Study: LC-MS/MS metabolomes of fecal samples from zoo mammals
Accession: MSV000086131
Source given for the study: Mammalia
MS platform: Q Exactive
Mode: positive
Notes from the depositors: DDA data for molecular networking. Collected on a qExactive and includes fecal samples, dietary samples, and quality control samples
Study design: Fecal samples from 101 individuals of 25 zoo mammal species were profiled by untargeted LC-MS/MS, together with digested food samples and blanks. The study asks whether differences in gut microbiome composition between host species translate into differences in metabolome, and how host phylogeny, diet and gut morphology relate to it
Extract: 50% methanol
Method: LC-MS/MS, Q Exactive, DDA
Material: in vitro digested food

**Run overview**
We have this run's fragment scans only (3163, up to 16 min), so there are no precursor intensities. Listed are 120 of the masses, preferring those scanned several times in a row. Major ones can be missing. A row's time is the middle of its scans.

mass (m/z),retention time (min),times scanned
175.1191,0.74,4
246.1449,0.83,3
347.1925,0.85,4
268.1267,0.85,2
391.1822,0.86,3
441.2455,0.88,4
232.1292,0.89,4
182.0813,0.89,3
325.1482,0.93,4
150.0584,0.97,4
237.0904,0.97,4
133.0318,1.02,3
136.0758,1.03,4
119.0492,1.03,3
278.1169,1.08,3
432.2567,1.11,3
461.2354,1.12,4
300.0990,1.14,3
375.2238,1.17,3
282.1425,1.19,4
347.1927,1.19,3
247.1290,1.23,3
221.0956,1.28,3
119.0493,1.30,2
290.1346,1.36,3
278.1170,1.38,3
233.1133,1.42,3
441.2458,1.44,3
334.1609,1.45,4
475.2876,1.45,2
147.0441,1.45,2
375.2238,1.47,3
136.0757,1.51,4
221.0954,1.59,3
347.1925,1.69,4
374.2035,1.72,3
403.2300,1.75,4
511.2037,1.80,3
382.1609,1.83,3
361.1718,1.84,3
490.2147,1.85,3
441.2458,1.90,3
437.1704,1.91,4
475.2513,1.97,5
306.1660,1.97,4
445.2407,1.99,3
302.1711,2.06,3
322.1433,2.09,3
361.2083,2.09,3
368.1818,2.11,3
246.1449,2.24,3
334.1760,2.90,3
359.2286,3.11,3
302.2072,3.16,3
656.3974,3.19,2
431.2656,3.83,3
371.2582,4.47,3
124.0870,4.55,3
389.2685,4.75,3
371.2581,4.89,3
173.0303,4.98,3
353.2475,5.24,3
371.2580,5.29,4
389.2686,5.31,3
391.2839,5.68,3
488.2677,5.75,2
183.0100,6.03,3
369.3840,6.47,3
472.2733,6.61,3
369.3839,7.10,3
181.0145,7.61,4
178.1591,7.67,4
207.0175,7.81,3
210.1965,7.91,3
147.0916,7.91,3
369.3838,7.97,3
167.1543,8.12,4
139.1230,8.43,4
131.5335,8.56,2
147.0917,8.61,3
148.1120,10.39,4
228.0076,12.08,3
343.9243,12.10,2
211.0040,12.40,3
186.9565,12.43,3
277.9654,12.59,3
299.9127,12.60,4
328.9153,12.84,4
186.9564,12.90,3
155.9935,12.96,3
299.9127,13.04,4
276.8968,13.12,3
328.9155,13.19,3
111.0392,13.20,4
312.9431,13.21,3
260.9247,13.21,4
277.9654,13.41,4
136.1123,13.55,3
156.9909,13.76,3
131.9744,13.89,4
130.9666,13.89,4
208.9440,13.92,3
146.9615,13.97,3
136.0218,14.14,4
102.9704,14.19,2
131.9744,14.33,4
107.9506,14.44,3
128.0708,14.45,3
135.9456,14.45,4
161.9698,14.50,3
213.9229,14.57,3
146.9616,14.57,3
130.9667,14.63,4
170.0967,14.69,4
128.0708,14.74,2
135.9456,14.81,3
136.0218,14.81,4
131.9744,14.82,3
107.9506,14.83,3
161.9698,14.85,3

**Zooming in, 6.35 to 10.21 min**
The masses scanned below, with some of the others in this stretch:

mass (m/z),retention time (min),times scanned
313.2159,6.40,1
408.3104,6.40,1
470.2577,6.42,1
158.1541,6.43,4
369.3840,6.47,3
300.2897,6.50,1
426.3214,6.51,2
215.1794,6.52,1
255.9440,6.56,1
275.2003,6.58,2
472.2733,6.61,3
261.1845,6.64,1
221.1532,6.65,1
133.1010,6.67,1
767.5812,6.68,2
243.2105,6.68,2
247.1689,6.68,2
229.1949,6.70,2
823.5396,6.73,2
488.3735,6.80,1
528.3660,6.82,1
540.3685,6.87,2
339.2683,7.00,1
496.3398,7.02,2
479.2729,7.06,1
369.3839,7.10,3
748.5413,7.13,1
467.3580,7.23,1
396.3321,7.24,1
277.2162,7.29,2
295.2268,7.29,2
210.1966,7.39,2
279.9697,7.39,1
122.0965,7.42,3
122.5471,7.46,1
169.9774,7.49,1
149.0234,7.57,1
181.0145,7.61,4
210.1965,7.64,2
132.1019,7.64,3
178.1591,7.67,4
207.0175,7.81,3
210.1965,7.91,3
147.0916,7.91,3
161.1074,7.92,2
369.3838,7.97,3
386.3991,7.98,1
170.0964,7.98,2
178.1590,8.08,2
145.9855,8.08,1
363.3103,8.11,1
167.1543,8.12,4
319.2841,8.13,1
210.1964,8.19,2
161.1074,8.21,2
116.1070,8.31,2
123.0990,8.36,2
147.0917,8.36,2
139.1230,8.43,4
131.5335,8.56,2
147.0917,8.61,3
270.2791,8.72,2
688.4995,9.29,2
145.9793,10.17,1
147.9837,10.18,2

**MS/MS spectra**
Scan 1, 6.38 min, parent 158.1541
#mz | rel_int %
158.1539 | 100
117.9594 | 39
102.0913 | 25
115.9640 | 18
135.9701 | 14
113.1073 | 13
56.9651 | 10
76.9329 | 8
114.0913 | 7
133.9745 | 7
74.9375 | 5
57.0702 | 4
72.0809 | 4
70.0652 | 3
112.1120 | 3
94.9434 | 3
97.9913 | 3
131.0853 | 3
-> Best ion formula, uncertain: C9H20NO+. This spectrum alone may not be enough to confirm it.

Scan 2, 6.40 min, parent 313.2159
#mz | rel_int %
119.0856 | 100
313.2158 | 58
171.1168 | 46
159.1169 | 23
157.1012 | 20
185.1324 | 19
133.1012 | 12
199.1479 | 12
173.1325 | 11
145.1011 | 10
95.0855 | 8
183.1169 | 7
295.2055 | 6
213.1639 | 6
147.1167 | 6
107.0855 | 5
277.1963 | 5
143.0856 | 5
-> Best ion formula, uncertain: C21H29O2+.
Fragment ions:
m/z 313.2158 C21H29O2+ (precursor)
m/z 295.2055 C21H27O+
m/z 213.1639 C16H21+
m/z 199.1479 C15H19+
m/z 185.1324 C14H17+
m/z 183.1169 C14H15+
m/z 173.1325 C13H17+
m/z 171.1168 C13H15+
m/z 159.1169 C12H15+
m/z 157.1012 C12H13+
m/z 147.1167 C11H15+
m/z 145.1011 C11H13+
m/z 143.0856 C11H11+
m/z 133.1012 C10H13+
m/z 119.0856 C9H11+
m/z 107.0855 C8H11+
m/z 95.0855 C7H11+

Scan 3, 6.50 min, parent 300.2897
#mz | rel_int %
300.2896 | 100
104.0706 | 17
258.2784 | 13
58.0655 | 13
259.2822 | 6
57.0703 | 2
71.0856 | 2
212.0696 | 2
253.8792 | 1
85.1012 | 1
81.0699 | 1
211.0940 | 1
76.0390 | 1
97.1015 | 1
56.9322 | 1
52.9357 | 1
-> Composition C18H38NO2+; not identified further.
Fragment ions:
m/z 300.2896 C18H38NO2+ (precursor)
m/z 258.2784 C16H36NO+
m/z 104.0706 C4H10NO2+
m/z 97.1015 C7H13+
m/z 85.1012 C6H13+
m/z 81.0699 C6H9+
m/z 76.0390 C2H6NO2+
m/z 71.0856 C5H11+
m/z 58.0655 C3H8N+
m/z 57.0703 C4H9+

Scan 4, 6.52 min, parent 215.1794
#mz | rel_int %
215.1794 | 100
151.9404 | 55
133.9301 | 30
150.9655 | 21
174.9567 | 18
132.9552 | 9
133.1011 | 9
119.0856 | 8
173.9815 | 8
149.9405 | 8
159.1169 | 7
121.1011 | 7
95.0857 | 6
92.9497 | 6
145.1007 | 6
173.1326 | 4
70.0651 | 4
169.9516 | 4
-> Composition C16H23+; not identified further. A better scan would help confirm this. Some main peaks are unassigned, so the spectrum may be mixed.

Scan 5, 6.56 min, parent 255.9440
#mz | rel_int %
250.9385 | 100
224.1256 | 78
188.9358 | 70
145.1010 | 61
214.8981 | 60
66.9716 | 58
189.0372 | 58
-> Reads as inorganic or metal-containing ion. A better scan would help confirm this.

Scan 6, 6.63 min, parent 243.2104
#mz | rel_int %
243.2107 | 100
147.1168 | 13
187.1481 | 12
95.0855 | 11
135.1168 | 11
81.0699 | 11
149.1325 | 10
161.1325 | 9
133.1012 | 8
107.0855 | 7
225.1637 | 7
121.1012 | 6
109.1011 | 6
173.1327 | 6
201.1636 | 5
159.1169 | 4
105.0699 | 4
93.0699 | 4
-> Composition C18H27+; not identified further.
Fragment ions:
m/z 243.2107 C18H27+ (precursor)
m/z 201.1636 C15H21+
m/z 187.1481 C14H19+
m/z 173.1327 C13H17+
m/z 161.1325 C12H17+
m/z 159.1169 C12H15+
m/z 149.1325 C11H17+
m/z 147.1168 C11H15+
m/z 135.1168 C10H15+
m/z 133.1012 C10H13+
m/z 121.1012 C9H13+
m/z 109.1011 C8H13+
m/z 107.0855 C8H11+
m/z 105.0699 C8H9+
m/z 95.0855 C7H11+
m/z 93.0699 C7H9+
m/z 81.0699 C6H9+

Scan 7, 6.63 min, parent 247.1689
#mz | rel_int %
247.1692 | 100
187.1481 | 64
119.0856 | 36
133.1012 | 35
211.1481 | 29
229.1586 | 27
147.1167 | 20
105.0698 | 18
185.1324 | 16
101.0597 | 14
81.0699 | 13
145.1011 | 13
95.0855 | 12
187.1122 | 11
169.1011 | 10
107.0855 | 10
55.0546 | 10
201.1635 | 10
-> Composition C16H23O2+; not identified further.
Fragment ions:
m/z 247.1692 C16H23O2+ (precursor)
m/z 229.1586 C16H21O+
m/z 211.1481 C16H19+
m/z 201.1635 C15H21+
m/z 187.1481 C14H19+
m/z 187.1122 C13H15O+
m/z 185.1324 C14H17+
m/z 169.1011 C13H13+
m/z 147.1167 C11H15+
m/z 145.1011 C11H13+
m/z 133.1012 C10H13+
m/z 119.0856 C9H11+
m/z 107.0855 C8H11+
m/z 105.0698 C8H9+
m/z 101.0597 C5H9O2+
m/z 95.0855 C7H11+
m/z 81.0699 C6H9+
m/z 55.0546 C4H7+

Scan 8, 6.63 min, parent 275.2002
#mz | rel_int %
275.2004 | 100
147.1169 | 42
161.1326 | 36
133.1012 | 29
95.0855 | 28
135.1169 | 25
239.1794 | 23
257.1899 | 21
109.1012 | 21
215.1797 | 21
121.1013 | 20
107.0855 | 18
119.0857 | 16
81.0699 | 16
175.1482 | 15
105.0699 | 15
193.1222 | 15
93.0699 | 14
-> Composition C18H27O2+; not identified further. Class: Fatty Acyls.
Fragment ions:
m/z 275.2004 C18H27O2+ (precursor)
m/z 257.1899 C18H25O+
m/z 239.1794 C18H23+
m/z 215.1797 C16H23+
m/z 193.1222 C12H17O2+
m/z 175.1482 C13H19+
m/z 161.1326 C12H17+
m/z 147.1169 C11H15+
m/z 135.1169 C10H15+
m/z 133.1012 C10H13+
m/z 121.1013 C9H13+
m/z 119.0857 C9H11+
m/z 109.1012 C8H13+
m/z 107.0855 C8H11+
m/z 105.0699 C8H9+
m/z 95.0855 C7H11+
m/z 93.0699 C7H9+
m/z 81.0699 C6H9+

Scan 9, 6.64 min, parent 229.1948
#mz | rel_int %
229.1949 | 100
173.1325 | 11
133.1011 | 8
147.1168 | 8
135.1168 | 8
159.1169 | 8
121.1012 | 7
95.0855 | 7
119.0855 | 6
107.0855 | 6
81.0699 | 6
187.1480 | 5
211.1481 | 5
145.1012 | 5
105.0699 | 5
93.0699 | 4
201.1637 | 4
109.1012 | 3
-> Composition C17H25+; not identified further.
Fragment ions:
m/z 229.1949 C17H25+ (precursor)
m/z 201.1637 C15H21+
m/z 187.1480 C14H19+
m/z 173.1325 C13H17+
m/z 159.1169 C12H15+
m/z 147.1168 C11H15+
m/z 145.1012 C11H13+
m/z 135.1168 C10H15+
m/z 133.1011 C10H13+
m/z 121.1012 C9H13+
m/z 119.0855 C9H11+
m/z 109.1012 C8H13+
m/z 107.0855 C8H11+
m/z 105.0699 C8H9+
m/z 95.0855 C7H11+
m/z 93.0699 C7H9+
m/z 81.0699 C6H9+

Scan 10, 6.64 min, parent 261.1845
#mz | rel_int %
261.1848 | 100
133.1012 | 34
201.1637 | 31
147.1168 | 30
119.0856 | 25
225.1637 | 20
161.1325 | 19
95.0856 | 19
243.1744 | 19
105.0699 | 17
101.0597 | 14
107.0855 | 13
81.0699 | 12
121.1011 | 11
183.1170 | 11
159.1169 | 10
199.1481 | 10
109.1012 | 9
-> Composition C17H25O2+; not identified further.
Fragment ions:
m/z 261.1848 C17H25O2+ (precursor)
m/z 243.1744 C17H23O+
m/z 225.1637 C17H21+
m/z 201.1637 C15H21+
m/z 199.1481 C15H19+
m/z 183.1170 C14H15+
m/z 161.1325 C12H17+
m/z 159.1169 C12H15+
m/z 147.1168 C11H15+
m/z 133.1012 C10H13+
m/z 121.1011 C9H13+
m/z 119.0856 C9H11+
m/z 109.1012 C8H13+
m/z 107.0855 C8H11+
m/z 105.0699 C8H9+
m/z 101.0597 C5H9O2+
m/z 95.0856 C7H11+
m/z 81.0699 C6H9+

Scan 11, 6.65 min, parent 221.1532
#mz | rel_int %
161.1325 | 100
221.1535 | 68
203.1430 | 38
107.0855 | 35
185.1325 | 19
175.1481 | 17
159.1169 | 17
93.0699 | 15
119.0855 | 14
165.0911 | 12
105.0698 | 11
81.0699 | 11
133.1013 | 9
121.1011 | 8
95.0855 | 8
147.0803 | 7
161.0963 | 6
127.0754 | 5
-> Composition C14H21O2+; not identified further.
Fragment ions:
m/z 221.1535 C14H21O2+ (precursor)
m/z 203.1430 C14H19O+
m/z 185.1325 C14H17+
m/z 175.1481 C13H19+
m/z 165.0911 C10H13O2+
m/z 161.1325 C12H17+
m/z 161.0963 C11H13O+
m/z 159.1169 C12H15+
m/z 147.0803 C10H11O+
m/z 133.1013 C10H13+
m/z 127.0754 C7H11O2+
m/z 121.1011 C9H13+
m/z 119.0855 C9H11+
m/z 107.0855 C8H11+
m/z 105.0698 C8H9+
m/z 95.0855 C7H11+
m/z 93.0699 C7H9+
m/z 81.0699 C6H9+

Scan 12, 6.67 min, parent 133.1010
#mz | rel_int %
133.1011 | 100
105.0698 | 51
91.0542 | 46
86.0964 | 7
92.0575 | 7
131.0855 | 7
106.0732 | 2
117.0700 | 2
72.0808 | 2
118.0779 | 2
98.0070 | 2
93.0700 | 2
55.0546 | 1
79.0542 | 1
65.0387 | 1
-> The ion is best explained as C10H13+.
Fragment ions:
m/z 133.1011 C10H13+ (precursor)
m/z 105.0698 C8H9+
m/z 91.0542 C7H7+

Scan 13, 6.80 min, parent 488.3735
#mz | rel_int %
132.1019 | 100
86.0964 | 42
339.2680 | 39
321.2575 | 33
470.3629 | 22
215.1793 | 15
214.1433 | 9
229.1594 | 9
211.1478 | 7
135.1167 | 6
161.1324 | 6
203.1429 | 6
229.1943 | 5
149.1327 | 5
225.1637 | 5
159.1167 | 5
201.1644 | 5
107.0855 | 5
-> Tentatively leucinodeoxycholic acid, CC(C)CC(NC(=O)CCC(C)C1CCC2C3CCC4CC(O)CCC4(C)C3CC(O)C12C)C(=O)O or a related isomer (C30H51NO5, [M+H-H2O]+).
Fragment ions:
m/z 470.3629 C30H48NO3+
m/z 339.2680 C24H35O+
m/z 229.1943 C17H25+
m/z 229.1594 C16H21O+
m/z 225.1637 C17H21+
m/z 215.1793 C16H23+
m/z 214.1433 C11H20NO3+
m/z 211.1478 C16H19+
m/z 203.1429 C14H19O+
m/z 201.1644 C15H21+
m/z 161.1324 C12H17+
m/z 159.1167 C12H15+
m/z 149.1327 C11H17+
m/z 135.1167 C10H15+
m/z 132.1019 C6H14NO2+
m/z 107.0855 C8H11+
m/z 86.0964 C5H12N+

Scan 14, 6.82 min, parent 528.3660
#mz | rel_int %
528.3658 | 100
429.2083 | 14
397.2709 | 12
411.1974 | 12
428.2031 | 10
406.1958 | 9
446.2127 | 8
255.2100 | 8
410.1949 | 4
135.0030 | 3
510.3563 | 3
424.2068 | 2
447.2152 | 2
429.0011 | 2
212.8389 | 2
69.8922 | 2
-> Composition C30H51NNaO5+; not identified further. This ion alone may not settle the call.

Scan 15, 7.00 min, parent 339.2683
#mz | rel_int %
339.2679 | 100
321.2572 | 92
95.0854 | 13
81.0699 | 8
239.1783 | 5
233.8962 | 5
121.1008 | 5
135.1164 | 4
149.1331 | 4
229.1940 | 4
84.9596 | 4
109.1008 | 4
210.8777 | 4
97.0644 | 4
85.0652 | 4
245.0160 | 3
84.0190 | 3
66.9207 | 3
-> Best ion formula, uncertain: C24H35O+.
Ranked candidates:
0.10 CC12CCC(O)CC1=CC(O)C1C2CCC2(C)C(C3=CCCC3)CCC12 as [M+H-H2O]+
0.07 C#CCC(C)C1CC=C2C3=C(CCC21C)C1(C)CCC(O)CC1CC3 as [M+H]+
0.03 C=CC(=CC)C1=CCC2C3CC=C4CC(O)CCC4(C)C3CCC12C as [M+H]+
0.80 something else
Fragment ions:
m/z 339.2679 C24H35O+ (precursor)
m/z 321.2572 C24H33+
m/z 149.1331 C11H17+
m/z 135.1164 C10H15+
m/z 121.1008 C9H13+
m/z 109.1008 C8H13+
m/z 97.0644 C6H9O+
m/z 95.0854 C7H11+
m/z 81.0699 C6H9+

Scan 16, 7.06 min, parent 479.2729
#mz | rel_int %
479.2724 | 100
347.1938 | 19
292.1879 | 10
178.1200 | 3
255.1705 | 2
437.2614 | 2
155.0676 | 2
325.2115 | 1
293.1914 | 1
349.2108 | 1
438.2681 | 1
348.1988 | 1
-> Likely formula C23H40N2O7 ([M+Na]+, ion C23H40N2NaO7+).
Fragment ions:
m/z 479.2724 C23H40N2NaO7+ (precursor)
m/z 437.2614 C21H38N2NaO6+
m/z 347.1938 C17H28N2NaO4+
m/z 292.1879 C15H27NNaO3+
m/z 255.1705 C13H23N2O3+
m/z 178.1200 C9H17NNaO+
m/z 155.0676 C6H12NaO3+

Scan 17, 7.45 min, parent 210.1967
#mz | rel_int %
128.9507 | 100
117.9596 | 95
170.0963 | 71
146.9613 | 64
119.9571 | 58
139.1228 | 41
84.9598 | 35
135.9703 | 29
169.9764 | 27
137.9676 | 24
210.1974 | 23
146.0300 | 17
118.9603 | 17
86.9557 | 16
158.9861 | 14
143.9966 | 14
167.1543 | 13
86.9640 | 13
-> Best ion formula, uncertain: C12H24N3+. This spectrum alone may not be enough to confirm it. Some main peaks are unassigned, so the spectrum may be mixed.

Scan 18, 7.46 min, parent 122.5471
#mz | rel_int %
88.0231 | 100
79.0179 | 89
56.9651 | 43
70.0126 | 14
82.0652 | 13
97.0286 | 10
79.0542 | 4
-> Unassigned.

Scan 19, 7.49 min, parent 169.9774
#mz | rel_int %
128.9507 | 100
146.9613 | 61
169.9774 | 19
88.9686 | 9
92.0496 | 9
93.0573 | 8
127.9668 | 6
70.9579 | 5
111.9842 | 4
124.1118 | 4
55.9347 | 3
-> Reads as inorganic or metal-containing ion.

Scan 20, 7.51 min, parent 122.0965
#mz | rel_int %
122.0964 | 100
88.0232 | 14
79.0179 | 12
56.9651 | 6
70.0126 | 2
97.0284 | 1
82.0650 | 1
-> Best ion formula, uncertain: C8H12N+. This spectrum alone may not be enough to confirm it.

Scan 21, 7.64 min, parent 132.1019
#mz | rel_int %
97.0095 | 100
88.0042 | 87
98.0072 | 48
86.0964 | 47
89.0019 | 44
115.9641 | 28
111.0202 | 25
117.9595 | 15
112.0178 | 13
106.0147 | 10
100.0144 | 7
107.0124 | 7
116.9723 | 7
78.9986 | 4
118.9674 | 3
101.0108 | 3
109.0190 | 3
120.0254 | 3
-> Composition C6H14NO2+; not identified further. Some main peaks are unassigned, so the spectrum may be mixed.

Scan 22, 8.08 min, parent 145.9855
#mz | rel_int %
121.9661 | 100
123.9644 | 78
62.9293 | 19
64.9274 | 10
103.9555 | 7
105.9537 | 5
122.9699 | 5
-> Reads as inorganic or metal-containing ion.

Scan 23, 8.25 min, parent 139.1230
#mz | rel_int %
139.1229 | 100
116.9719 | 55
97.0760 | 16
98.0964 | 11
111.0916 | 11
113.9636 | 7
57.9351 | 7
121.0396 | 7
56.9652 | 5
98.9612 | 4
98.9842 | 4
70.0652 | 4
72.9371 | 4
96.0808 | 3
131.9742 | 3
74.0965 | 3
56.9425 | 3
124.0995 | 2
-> Composition C8H15N2+; not identified further.

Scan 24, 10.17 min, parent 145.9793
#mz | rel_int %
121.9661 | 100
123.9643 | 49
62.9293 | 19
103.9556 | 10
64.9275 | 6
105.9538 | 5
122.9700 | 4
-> Reads as inorganic or metal-containing ion.

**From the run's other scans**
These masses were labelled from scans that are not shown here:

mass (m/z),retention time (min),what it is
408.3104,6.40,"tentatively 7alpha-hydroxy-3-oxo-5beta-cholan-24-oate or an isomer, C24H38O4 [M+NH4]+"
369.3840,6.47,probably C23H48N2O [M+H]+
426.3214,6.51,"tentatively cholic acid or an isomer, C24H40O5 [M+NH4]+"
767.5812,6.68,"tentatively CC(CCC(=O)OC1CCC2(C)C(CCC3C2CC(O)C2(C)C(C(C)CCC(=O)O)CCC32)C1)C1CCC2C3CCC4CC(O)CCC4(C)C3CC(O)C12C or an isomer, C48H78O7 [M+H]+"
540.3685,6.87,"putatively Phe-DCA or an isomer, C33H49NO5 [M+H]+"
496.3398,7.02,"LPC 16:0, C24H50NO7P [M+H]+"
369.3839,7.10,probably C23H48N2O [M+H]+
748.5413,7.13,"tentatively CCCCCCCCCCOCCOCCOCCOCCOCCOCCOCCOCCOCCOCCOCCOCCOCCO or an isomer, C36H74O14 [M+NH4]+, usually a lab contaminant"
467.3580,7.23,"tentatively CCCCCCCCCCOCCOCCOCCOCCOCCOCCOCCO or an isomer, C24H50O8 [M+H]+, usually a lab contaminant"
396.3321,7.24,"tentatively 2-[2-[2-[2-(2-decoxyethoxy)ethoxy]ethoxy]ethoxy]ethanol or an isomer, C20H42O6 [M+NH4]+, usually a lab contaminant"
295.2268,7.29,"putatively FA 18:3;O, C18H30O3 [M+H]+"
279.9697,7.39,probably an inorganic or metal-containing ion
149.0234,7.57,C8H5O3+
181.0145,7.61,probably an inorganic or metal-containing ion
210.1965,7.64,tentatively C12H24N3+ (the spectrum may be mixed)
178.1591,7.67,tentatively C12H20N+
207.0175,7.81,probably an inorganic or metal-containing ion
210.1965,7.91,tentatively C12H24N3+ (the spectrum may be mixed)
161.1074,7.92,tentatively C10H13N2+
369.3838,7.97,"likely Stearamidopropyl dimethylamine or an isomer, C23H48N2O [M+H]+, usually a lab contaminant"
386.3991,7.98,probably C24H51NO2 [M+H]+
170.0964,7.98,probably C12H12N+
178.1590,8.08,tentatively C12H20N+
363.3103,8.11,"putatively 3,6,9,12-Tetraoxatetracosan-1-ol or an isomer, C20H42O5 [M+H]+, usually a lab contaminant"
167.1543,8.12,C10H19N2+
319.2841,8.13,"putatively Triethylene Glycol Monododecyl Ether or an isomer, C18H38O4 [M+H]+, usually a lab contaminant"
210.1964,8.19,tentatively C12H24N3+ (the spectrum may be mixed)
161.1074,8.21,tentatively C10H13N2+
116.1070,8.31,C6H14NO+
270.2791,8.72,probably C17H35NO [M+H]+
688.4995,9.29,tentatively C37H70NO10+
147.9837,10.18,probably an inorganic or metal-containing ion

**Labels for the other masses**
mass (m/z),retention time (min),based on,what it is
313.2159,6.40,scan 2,tentatively C21H29O2+
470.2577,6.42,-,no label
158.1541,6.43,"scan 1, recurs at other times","tentatively C9H20NO+ (perhaps background, or a peak's tail)"
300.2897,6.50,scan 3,C18H38NO2+
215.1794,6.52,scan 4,probably C16H23+ (the spectrum may be mixed)
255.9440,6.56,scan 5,probably an inorganic or metal-containing ion
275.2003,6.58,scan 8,C18H27O2+
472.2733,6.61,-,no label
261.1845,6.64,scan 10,C17H25O2+
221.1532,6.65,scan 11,C14H21O2+
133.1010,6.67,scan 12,C10H13+
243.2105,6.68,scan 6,C18H27+
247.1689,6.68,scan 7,C16H23O2+
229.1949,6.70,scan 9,C17H25+
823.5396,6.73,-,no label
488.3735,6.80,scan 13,"tentatively leucinodeoxycholic acid or an isomer, C30H51NO5 [M+H-H2O]+"
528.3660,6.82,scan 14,probably C30H51NNaO5+
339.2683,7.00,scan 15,tentatively C24H35O+
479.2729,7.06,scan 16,probably C23H40N2O7 [M+Na]+
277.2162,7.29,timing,probably [M+H-H2O]+ of the molecule that gives 295.2268 (putatively FA 18:3;O)
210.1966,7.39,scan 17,tentatively C12H24N3+ (the spectrum may be mixed)
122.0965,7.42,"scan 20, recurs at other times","tentatively C8H12N+ (perhaps background, or a peak's tail)"
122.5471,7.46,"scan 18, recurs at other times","no label (perhaps background, or a peak's tail)"
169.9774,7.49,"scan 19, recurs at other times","probably an inorganic or metal-containing ion (perhaps background, or a peak's tail)"
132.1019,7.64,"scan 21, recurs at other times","probably C6H14NO2+ (the spectrum may be mixed) (perhaps background, or a peak's tail)"
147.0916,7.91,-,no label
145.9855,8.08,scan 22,probably an inorganic or metal-containing ion
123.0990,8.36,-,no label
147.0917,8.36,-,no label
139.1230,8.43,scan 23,probably C8H15N2+
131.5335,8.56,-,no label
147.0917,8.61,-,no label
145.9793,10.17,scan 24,probably an inorganic or metal-containing ion

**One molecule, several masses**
- At 7.29 min, 2 masses probably come from one molecule, putatively FA 18:3;O (C18H30O3): 295.2268 [M+H]+ and 277.2162 [M+H-H2O]+.